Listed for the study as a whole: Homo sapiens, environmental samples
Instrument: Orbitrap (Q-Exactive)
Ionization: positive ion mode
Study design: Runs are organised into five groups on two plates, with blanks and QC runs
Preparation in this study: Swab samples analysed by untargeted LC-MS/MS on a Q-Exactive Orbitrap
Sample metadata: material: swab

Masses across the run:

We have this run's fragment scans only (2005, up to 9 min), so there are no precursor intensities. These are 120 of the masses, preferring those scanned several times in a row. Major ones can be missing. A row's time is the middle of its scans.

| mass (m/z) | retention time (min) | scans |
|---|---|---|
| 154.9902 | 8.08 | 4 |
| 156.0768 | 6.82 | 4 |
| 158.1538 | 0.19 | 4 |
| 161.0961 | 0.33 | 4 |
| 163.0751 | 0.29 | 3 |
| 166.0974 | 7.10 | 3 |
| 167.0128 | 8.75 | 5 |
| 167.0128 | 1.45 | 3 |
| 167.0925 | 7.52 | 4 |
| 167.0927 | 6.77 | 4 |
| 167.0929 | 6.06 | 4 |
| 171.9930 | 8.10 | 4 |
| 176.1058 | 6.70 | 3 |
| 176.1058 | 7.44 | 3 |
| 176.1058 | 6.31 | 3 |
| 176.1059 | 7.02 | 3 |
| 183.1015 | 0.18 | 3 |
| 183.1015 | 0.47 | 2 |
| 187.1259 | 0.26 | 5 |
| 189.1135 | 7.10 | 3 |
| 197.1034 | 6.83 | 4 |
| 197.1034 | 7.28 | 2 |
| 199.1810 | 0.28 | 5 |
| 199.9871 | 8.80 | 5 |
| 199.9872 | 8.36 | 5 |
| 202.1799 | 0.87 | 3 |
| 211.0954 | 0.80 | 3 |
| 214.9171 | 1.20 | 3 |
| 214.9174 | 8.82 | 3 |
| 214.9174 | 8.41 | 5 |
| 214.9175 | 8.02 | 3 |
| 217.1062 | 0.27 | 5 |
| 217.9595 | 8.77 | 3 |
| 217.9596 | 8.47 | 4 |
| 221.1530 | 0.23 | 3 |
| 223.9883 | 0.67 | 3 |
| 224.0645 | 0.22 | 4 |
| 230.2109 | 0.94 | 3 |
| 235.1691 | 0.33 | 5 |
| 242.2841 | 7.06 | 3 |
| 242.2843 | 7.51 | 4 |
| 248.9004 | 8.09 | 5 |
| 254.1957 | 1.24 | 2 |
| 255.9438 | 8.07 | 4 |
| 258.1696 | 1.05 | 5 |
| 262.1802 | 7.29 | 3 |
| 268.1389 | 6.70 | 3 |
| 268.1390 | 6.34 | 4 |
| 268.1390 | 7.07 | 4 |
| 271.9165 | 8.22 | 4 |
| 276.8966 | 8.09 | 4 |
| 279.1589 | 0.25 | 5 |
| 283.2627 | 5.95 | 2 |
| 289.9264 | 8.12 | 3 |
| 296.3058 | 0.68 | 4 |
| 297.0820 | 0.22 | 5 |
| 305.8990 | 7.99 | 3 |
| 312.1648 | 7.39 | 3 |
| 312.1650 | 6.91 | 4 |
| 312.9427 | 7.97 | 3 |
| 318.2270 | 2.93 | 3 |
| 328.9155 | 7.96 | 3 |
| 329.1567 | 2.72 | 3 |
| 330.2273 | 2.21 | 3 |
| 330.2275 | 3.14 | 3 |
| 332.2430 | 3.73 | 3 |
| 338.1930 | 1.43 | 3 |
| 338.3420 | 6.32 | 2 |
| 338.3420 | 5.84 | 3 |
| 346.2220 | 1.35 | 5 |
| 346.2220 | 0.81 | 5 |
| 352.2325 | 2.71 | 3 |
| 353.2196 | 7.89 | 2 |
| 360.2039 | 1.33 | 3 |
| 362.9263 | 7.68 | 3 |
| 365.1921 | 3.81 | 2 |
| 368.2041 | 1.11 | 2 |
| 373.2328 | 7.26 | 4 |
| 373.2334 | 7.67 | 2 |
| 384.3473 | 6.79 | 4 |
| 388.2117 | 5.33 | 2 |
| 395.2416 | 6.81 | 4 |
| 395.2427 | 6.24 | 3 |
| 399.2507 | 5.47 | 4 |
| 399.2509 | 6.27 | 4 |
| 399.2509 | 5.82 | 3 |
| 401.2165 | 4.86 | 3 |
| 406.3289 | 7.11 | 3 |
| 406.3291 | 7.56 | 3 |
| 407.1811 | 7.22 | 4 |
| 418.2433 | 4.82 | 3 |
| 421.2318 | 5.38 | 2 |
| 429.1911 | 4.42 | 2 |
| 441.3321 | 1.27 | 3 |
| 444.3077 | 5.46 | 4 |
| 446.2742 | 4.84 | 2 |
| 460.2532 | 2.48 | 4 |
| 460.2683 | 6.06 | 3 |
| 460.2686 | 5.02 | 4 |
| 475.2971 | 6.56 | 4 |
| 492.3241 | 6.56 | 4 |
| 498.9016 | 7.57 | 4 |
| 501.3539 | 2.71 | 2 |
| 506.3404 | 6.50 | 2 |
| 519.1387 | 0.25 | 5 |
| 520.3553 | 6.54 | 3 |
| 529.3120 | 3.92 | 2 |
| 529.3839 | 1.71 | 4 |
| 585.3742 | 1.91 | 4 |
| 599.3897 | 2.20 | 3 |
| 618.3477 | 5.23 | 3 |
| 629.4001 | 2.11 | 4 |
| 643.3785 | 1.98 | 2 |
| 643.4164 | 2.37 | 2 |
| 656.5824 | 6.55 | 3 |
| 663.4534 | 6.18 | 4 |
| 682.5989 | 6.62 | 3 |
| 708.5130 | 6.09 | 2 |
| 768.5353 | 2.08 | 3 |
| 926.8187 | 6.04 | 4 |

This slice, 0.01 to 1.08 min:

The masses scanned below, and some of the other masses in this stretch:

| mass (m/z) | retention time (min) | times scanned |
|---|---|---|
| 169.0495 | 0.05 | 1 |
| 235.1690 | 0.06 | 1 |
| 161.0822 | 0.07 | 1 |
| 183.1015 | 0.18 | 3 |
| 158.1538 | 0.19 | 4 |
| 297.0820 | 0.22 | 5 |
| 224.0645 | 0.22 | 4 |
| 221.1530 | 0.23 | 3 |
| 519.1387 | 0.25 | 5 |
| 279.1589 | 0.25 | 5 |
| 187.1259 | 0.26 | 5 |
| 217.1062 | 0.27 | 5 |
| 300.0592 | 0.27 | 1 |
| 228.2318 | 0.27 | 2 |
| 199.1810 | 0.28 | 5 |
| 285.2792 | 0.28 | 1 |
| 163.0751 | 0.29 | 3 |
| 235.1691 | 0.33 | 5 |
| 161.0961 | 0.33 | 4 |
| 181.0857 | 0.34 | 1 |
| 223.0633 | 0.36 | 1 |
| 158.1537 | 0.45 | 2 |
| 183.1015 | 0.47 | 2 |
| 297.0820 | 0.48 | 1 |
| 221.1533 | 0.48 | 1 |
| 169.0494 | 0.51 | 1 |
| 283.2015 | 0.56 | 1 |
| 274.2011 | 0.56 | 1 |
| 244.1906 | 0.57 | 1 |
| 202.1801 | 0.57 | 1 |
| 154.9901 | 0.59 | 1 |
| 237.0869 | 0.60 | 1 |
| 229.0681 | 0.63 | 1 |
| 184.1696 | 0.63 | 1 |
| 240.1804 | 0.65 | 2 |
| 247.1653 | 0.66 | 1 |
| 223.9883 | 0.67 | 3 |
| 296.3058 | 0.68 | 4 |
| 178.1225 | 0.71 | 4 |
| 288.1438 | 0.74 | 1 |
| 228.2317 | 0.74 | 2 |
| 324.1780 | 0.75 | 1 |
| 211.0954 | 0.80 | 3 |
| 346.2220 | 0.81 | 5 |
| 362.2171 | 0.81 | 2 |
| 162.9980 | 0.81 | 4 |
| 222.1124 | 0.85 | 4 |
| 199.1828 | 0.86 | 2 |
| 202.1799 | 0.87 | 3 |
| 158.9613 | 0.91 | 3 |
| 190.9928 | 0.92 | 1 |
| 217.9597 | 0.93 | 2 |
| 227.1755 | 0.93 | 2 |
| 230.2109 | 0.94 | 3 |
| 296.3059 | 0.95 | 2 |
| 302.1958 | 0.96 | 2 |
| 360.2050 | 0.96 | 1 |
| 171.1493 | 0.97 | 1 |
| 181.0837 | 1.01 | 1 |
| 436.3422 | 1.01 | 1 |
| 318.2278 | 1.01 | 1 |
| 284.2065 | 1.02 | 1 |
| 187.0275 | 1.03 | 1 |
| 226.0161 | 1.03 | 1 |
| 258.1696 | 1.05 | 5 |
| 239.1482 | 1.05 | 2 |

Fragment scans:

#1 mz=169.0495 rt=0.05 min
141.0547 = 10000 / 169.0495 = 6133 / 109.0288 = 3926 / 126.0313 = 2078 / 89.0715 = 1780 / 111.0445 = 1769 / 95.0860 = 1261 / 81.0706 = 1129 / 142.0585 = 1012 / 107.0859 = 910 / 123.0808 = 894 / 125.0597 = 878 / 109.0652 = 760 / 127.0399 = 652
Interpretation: Likely formula C8H8O4 ([M+H]+, ion C8H9O4+).
Annotated peaks: 169.0495 precursor | 141.0547 C7H9O3+ (loss of CO) | 127.0399 C6H7O3+ (loss of C2H2O) | 126.0313 C6H6O3+• | 125.0597 C7H9O2+ (loss of CO2) | 111.0445 C6H7O2+ (loss of C2H2O2) | 109.0288 C6H5O2+ (loss of C2H4O2) | 81.0706 C6H9+ (loss of C2O4)
Candidates for C8H8O4 [M+H]+, with the chance of each: 16% 2,6-Dimethoxyquinone, COC1=CC(=O)C=C(OC)C1=O | 13% 2,5-Dimethoxy-1,4-benzoquinone, COC1=CC(=O)C(OC)=CC1=O | 4% 3,5-dimethoxycyclohexa-3,5-diene-1,2-dione, COC1=CC(=O)C(=O)C(OC)=C1 | 3% 4,5-dimethoxycyclohexa-3,5-diene-1,2-dione, COC1=CC(=O)C(=O)C=C1OC | 64% something else

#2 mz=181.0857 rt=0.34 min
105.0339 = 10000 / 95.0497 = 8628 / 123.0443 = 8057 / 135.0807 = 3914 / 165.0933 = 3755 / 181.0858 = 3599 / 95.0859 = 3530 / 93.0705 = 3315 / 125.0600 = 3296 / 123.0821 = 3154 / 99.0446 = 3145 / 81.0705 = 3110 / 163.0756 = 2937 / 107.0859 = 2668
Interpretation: Composition C10H13O3+; not identified further.
Annotated peaks: 181.0858 precursor | 163.0756 C10H11O2+ (loss of H2O) | 135.0807 C9H11O+ (loss of CH2O2) | 125.0600 C7H9O2+ (loss of C3H4O) | 123.0443 C7H7O2+ (loss of C3H6O) | 107.0859 C8H11+ (loss of C2H2O3) | 105.0339 C7H5O+ (loss of C3H8O2) | 99.0446 C5H7O2+ (loss of C5H6O) | 95.0859 C7H11+ (loss of C3H2O3) | 95.0497 C6H7O+ (loss of C4H6O2) | 93.0705 C7H9+ (loss of C3H4O3) | 81.0705 C6H9+

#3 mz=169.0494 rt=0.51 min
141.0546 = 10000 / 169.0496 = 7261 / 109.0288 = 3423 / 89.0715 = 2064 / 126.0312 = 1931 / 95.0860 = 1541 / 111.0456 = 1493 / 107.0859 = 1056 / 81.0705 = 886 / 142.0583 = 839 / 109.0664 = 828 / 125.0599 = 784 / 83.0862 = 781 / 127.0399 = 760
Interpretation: Likely formula C8H8O4 ([M+H]+, ion C8H9O4+).
Annotated peaks: 169.0496 precursor | 141.0546 C7H9O3+ (loss of CO) | 127.0399 C6H7O3+ (loss of C2H2O) | 126.0312 C6H6O3+• | 125.0599 C7H9O2+ (loss of CO2) | 109.0288 C6H5O2+ (loss of C2H4O2) | 81.0705 C6H9+ (loss of C2O4)
Candidates for C8H8O4 [M+H]+, with the chance of each: 16% 2,6-Dimethoxyquinone, COC1=CC(=O)C=C(OC)C1=O | 13% 2,5-Dimethoxy-1,4-benzoquinone, COC1=CC(=O)C(OC)=CC1=O | 4% 3,5-dimethoxycyclohexa-3,5-diene-1,2-dione, COC1=CC(=O)C(=O)C(OC)=C1 | 3% 4,5-dimethoxycyclohexa-3,5-diene-1,2-dione, COC1=CC(=O)C(=O)C=C1OC | 64% something else

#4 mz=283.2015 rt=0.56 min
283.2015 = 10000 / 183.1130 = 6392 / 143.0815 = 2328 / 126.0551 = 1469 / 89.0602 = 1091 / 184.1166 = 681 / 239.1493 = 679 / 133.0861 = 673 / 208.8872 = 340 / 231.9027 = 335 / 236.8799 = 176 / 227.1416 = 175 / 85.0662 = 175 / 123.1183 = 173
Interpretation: Likely formula C15H26N2O3 ([M+H]+, ion C15H27N2O3+).
Annotated peaks: 283.2015 precursor | 183.1130 C9H15N2O2+ | 143.0815 C6H11N2O2+ | 126.0551 C6H8NO2+
Candidates for C15H26N2O3 [M+H]+, with the chance of each: 14% CC1(C)CC(O)CC(C)(C)N1CCN1C(=O)CCC1=O (in silico) | 86% something else

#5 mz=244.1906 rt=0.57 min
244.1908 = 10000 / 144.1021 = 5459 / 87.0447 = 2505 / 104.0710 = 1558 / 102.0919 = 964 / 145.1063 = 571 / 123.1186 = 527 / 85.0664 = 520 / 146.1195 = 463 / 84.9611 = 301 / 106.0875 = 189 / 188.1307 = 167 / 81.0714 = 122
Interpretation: Likely formula C13H25NO3 ([M+H]+, ion C13H26NO3+). Class: Piperidines.
Annotated peaks: 244.1908 precursor | 144.1021 C7H14NO2+ | 104.0710 C4H10NO2+ | 102.0919 C5H12NO+ | 87.0447 C4H7O2+
Candidates for C13H25NO3 [M+H]+, with the chance of each: 13% CC(=O)OCCN1C(C)(C)CC(O)CC1(C)C (in silico) | 6% CC1(C)CC(O)CC(C)(C)N1CCCC(=O)O | 81% something else

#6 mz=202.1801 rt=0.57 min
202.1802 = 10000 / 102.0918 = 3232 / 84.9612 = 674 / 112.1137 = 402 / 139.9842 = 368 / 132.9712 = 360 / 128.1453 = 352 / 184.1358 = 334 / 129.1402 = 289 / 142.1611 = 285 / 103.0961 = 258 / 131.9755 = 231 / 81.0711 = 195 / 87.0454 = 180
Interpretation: Composition C11H24NO2+; not identified further.
Annotated peaks: 202.1802 precursor | 102.0918 C5H12NO+ | 81.0711 C6H9+

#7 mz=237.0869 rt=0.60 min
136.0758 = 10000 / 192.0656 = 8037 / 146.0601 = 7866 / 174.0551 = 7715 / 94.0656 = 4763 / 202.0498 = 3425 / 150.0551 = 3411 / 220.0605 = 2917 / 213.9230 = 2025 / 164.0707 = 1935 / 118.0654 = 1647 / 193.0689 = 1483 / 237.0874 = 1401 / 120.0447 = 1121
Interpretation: Level 2: Formylkynurenine | C11H12N2O4 | [M+H]+ | NC(CC(=O)c1ccccc1NC=O)C(=O)O. Compound class: Organooxygen compounds.
Annotated peaks: 237.0874 precursor | 220.0605 C11H10NO4+ (loss of NH3) | 202.0498 C11H8NO3+ (loss of H2O + NH3) | 192.0656 C10H10NO3+ (loss of CH3NO) | 174.0551 C10H8NO2+ (loss of CH5NO2) | 164.0707 C9H10NO2+ (loss of C2H3NO2) | 150.0551 C8H8NO2+ (loss of C3H5NO2) | 146.0601 C9H8NO+ (loss of C2H5NO3) | 136.0758 C8H10NO+ | 120.0447 C7H6NO+ | 118.0654 C8H8N+ | 94.0656 C6H8N+

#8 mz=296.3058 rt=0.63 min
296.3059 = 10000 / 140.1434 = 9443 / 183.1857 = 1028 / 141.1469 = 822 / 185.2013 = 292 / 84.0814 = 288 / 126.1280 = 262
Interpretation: Composition C18H38N3+; not identified further.
Annotated peaks: 296.3059 precursor | 183.1857 C11H23N2+ | 140.1434 C9H18N+

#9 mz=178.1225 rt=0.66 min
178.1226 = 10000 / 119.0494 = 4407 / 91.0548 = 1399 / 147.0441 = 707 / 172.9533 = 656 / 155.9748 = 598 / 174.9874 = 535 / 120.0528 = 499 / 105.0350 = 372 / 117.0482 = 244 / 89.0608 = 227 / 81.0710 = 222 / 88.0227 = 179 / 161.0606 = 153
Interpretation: Composition C11H16NO+; not identified further.
Annotated peaks: 178.1226 precursor | 119.0494 C8H7O+ (loss of C3H9N) | 91.0548 C7H7+ (loss of C4H9NO) | 81.0710 C6H9+ (loss of C5H7NO)

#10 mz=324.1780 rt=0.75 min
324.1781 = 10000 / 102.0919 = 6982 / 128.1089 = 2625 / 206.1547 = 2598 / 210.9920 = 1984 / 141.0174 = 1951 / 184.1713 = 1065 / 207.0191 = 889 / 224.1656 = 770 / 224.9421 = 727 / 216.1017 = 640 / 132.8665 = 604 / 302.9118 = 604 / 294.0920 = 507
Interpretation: Tentative composition C15H27NNaO5+.
Annotated peaks: 324.1781 precursor | 224.1656 C13H22NO2+ | 206.1547 C13H20NO+ | 102.0919 C5H12NO+
Candidates for C15H27NO5 [M+Na]+, with the chance of each: 51% CC1(C)CC(OC(=O)CCC(=O)O)CC(C)(C)N1CCO | 49% something else

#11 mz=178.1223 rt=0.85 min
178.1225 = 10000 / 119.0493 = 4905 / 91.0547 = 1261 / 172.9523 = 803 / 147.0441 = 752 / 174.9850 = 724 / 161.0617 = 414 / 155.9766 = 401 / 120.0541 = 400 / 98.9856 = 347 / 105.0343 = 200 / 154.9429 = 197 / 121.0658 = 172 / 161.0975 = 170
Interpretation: Composition C11H16NO+; not identified further.
Annotated peaks: 178.1225 precursor | 119.0493 C8H7O+ (loss of C3H9N) | 105.0343 C7H5O+ (loss of C4H11N) | 91.0547 C7H7+ (loss of C4H9NO)

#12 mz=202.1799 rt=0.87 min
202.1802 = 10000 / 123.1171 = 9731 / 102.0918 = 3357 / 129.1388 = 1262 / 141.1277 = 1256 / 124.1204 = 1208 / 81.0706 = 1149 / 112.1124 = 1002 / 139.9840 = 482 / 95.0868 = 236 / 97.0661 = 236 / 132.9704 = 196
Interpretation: Composition C11H24NO2+; not identified further.
Annotated peaks: 202.1802 precursor | 141.1277 C9H17O+ (loss of C2H7NO) | 81.0706 C6H9+

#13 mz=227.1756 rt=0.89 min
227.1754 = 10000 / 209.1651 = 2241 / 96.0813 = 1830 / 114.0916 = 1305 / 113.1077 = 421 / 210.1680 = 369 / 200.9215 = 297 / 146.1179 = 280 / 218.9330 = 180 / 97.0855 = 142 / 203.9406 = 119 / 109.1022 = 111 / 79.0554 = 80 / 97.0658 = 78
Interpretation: Composition C12H23N2O2+; not identified further.
Annotated peaks: 227.1754 precursor | 209.1651 C12H21N2O+ (loss of H2O) | 146.1179 C7H16NO2+ (loss of C5H7N) | 114.0916 C6H12NO+ | 113.1077 C6H13N2+ | 109.1022 C8H13+ | 96.0813 C6H10N+

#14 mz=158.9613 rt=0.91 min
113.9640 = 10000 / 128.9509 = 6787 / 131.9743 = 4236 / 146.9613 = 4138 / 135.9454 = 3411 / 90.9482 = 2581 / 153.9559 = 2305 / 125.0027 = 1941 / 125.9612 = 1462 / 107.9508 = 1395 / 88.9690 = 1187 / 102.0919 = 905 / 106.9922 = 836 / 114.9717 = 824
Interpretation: Reads as salt cluster ion.

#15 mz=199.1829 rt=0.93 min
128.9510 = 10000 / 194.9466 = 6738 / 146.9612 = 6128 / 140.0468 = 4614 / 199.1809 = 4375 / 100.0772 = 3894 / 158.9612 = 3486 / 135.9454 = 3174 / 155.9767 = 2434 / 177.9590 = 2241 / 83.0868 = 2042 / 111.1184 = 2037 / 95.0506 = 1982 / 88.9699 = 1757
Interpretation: Unassigned.

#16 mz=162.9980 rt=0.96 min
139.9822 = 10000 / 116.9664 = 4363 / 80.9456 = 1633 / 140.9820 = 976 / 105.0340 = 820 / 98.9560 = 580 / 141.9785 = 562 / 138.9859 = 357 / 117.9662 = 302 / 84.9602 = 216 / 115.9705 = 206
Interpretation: Reads as inorganic or metal-containing ion.

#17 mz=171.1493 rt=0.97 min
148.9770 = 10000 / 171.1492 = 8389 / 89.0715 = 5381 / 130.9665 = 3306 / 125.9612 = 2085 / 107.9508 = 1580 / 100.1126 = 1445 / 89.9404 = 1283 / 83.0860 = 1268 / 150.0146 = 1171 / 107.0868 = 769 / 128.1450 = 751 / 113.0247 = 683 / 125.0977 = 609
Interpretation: Tentative composition C9H19N2O+. Much of the strong signal is not assigned to this ion.

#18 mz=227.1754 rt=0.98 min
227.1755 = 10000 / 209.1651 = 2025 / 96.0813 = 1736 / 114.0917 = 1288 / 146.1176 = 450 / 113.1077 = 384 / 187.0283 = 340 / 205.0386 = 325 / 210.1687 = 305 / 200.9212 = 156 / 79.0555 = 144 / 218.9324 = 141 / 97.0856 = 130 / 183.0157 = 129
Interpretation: Composition C12H23N2O2+; not identified further.
Annotated peaks: 227.1755 precursor | 209.1651 C12H21N2O+ (loss of H2O) | 146.1176 C7H16NO2+ (loss of C5H7N) | 114.0917 C6H12NO+ | 113.1077 C6H13N2+ | 96.0813 C6H10N+

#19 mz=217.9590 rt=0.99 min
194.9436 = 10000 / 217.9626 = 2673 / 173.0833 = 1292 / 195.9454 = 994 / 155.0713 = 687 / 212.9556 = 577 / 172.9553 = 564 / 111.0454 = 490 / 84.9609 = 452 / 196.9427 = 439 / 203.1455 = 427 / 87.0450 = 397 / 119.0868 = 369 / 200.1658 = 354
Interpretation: Reads as inorganic or metal-containing ion.

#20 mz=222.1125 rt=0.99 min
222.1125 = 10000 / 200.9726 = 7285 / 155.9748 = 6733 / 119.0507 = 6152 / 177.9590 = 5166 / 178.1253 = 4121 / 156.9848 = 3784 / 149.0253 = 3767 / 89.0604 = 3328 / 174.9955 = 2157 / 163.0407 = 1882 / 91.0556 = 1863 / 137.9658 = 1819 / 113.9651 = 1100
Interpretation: Composition C12H16NO3+; not identified further. This scan alone may not settle the call. Much of the strong signal is not assigned to this ion.

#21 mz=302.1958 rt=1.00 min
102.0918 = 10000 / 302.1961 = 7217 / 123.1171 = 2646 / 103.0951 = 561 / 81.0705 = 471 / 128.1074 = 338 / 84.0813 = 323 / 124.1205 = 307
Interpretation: Tentatively CC1(C)CC(OC(=O)CCC(=O)O)CC(C)(C)N1CCO (C15H27NO5, [M+H]+).
Annotated peaks: 302.1961 precursor | 102.0918 C5H12NO+ | 81.0705 C6H9+
Candidates for C15H27NO5 [M+H]+, with the chance of each: 66% CC1(C)CC(OC(=O)CCC(=O)O)CC(C)(C)N1CCO | 5% CC1(C)CC(O)CC(C)(C)N1CCOC(=O)CCC(=O)O | 4% CCON1C(C)(C)CC(OC(=O)CCC(=O)O)CC1(C)C | 3% CC(O)N1C(C)(C)CC(OC(=O)CCC(=O)O)CC1(C)C | 22% something else

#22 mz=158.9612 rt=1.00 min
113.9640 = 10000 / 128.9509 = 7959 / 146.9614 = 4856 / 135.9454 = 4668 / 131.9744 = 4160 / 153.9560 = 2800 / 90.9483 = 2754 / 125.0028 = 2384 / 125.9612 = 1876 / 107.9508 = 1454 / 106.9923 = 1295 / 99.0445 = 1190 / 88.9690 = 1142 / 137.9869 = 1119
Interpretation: Reads as inorganic or metal-containing ion.

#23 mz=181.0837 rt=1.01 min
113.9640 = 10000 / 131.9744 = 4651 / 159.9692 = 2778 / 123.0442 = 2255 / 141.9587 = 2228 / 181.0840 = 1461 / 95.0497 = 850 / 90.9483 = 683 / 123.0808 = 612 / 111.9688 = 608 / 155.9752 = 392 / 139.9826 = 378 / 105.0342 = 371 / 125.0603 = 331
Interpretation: Composition C8H14NaO3+; not identified further. This ion alone may not settle the call. Much of the strong signal is not assigned to this ion.

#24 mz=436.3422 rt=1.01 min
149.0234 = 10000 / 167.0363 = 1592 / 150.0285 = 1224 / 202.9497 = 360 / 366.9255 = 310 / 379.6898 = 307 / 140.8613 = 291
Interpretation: Likely formula C26H42O4 ([M+NH4]+, ion C26H46NO4+). Class: Benzene and substituted derivatives.
Annotated peaks: 149.0234 C8H5O3+
Candidates for C26H42O4 [M+NH4]+, with the chance of each: 10% Dinonyl phthalate, CCCCCCCCCOC(=O)c1ccccc1C(=O)OCCCCCCCCC | 3% dinonan-2-yl benzene-1,3-dicarboxylate, CCCCCCCC(C)OC(=O)c1cccc(C(=O)OC(C)CCCCCCC)c1 | 3% Di(2,6-dimethyl-4-heptyl) phthalate, CC(C)CC(CC(C)C)OC(=O)c1ccccc1C(=O)OC(CC(C)C)CC(C)C | 84% something else

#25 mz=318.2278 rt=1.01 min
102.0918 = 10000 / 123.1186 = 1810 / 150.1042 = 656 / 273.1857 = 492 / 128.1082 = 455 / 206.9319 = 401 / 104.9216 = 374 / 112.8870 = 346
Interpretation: Fragments with one fitting formula: 102.0918 C5H12NO+. Candidate ion formulas, none certain: C16H32NO5+, score 0.45.

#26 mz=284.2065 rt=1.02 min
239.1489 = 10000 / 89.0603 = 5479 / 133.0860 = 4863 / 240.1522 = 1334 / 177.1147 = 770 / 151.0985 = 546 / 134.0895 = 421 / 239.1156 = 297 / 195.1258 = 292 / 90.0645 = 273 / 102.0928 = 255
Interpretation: Tentatively 3,6,9,12,15-Pentaoxaheptadecan-1-ol, CCOCCOCCOCCOCCOCCO (C12H26O6, [M+NH4]+).
Annotated peaks: 239.1489 C10H23O6+ (loss of C2H7N) | 133.0860 C6H13O3+ | 89.0603 C4H9O2+
Candidates for C12H26O6 [M+NH4]+, with the chance of each: 55% 3,6,9,12,15-Pentaoxaheptadecan-1-ol, CCOCCOCCOCCOCCOCCO | 45% something else

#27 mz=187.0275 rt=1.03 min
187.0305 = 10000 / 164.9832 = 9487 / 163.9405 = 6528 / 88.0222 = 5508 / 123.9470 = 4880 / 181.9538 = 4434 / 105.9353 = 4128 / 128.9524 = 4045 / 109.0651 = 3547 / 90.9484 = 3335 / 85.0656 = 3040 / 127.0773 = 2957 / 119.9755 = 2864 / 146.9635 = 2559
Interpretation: No confident match or formula.

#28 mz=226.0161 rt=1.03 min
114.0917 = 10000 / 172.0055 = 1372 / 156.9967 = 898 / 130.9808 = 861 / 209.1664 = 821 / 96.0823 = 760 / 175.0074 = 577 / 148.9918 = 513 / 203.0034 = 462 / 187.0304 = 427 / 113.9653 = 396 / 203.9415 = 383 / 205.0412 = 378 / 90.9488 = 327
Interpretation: Reads as iron adduct ion (FeC5H15N2O2Cl+). This scan alone may not settle the call.

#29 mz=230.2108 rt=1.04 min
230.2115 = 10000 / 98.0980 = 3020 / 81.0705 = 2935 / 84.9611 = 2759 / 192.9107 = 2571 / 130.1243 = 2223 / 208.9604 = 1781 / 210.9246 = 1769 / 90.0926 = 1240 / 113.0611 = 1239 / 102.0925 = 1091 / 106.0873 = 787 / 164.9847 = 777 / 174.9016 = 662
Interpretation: Tentative composition C13H28NO2+. This scan alone may not settle the call.

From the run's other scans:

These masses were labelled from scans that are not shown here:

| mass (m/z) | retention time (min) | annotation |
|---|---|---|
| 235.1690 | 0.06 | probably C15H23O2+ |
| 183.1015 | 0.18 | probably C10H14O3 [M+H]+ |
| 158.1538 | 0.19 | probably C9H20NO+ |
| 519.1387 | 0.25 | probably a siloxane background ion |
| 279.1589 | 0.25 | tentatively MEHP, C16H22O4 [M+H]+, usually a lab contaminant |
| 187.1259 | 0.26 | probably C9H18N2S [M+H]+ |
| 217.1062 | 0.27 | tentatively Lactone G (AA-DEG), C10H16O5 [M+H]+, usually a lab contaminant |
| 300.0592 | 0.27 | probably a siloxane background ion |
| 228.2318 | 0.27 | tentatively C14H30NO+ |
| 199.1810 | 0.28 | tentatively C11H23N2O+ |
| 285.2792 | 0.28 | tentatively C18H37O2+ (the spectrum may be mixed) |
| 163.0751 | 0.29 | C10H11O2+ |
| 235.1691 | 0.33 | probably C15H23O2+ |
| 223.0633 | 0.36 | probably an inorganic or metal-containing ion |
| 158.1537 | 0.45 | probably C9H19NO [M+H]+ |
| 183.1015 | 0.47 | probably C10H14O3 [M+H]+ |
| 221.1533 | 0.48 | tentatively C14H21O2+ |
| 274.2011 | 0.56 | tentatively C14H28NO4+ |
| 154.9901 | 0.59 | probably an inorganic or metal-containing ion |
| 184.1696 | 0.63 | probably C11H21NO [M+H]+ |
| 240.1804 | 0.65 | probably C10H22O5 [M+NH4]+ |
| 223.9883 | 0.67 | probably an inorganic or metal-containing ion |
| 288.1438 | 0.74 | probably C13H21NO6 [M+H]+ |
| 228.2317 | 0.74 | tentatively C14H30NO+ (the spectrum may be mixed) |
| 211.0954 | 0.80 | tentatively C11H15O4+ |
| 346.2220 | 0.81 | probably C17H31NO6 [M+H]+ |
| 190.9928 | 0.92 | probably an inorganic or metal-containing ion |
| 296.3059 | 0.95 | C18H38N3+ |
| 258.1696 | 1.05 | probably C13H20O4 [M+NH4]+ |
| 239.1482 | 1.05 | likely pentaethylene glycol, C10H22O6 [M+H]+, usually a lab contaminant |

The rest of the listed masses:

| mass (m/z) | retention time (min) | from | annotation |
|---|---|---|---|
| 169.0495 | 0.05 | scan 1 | probably C8H8O4 [M+H]+ |
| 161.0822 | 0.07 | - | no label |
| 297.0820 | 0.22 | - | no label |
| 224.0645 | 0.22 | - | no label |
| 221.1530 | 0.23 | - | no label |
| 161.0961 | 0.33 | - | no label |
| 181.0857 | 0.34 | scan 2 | C10H13O3+ |
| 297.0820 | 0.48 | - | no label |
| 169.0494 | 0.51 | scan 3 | probably C8H8O4 [M+H]+ |
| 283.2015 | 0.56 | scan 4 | probably C15H26N2O3 [M+H]+ |
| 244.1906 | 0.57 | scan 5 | probably C13H25NO3 [M+H]+ |
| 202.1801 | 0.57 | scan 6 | C11H24NO2+ |
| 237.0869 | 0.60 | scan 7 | putatively Formylkynurenine, C11H12N2O4 [M+H]+ |
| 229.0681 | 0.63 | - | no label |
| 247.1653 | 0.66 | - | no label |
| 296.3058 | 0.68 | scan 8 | C18H38N3+ |
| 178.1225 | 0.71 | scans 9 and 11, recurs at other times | C11H16NO+ (perhaps background, or a peak's tail) |
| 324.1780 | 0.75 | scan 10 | tentatively C15H27NNaO5+ |
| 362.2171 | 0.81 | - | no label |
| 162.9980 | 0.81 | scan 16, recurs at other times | probably an inorganic or metal-containing ion (perhaps background, or a peak's tail) |
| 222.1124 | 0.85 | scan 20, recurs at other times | probably C12H16NO3+ (the spectrum may be mixed) (perhaps background, or a peak's tail) |
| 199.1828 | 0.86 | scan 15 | no label |
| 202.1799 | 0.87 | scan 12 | C11H24NO2+ |
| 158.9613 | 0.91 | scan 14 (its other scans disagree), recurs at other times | probably a salt cluster ion (perhaps background, or a peak's tail) |
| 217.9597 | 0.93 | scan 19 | probably an inorganic or metal-containing ion |
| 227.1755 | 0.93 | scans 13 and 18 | C12H23N2O2+ |
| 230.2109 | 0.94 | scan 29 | tentatively C13H28NO2+ |
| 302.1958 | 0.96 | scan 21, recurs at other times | tentatively CC1(C)CC(OC(=O)CCC(=O)O)CC(C)(C)N1CCO, C15H27NO5 [M+H]+, usually a lab contaminant (perhaps background, or a peak's tail) |
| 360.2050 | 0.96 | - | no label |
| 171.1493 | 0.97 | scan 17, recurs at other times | tentatively C9H19N2O+ (the spectrum may be mixed) (perhaps background, or a peak's tail) |
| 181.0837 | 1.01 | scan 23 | probably C8H14NaO3+ (the spectrum may be mixed) |
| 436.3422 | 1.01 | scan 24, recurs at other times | probably C26H42O4 [M+NH4]+ (perhaps background, or a peak's tail) |
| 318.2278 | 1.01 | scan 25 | no label |
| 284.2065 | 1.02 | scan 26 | tentatively 3,6,9,12,15-Pentaoxaheptadecan-1-ol, C12H26O6 [M+NH4]+, usually a lab contaminant |
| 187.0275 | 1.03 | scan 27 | no label |
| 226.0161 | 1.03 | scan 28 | probably an iron adduct ion |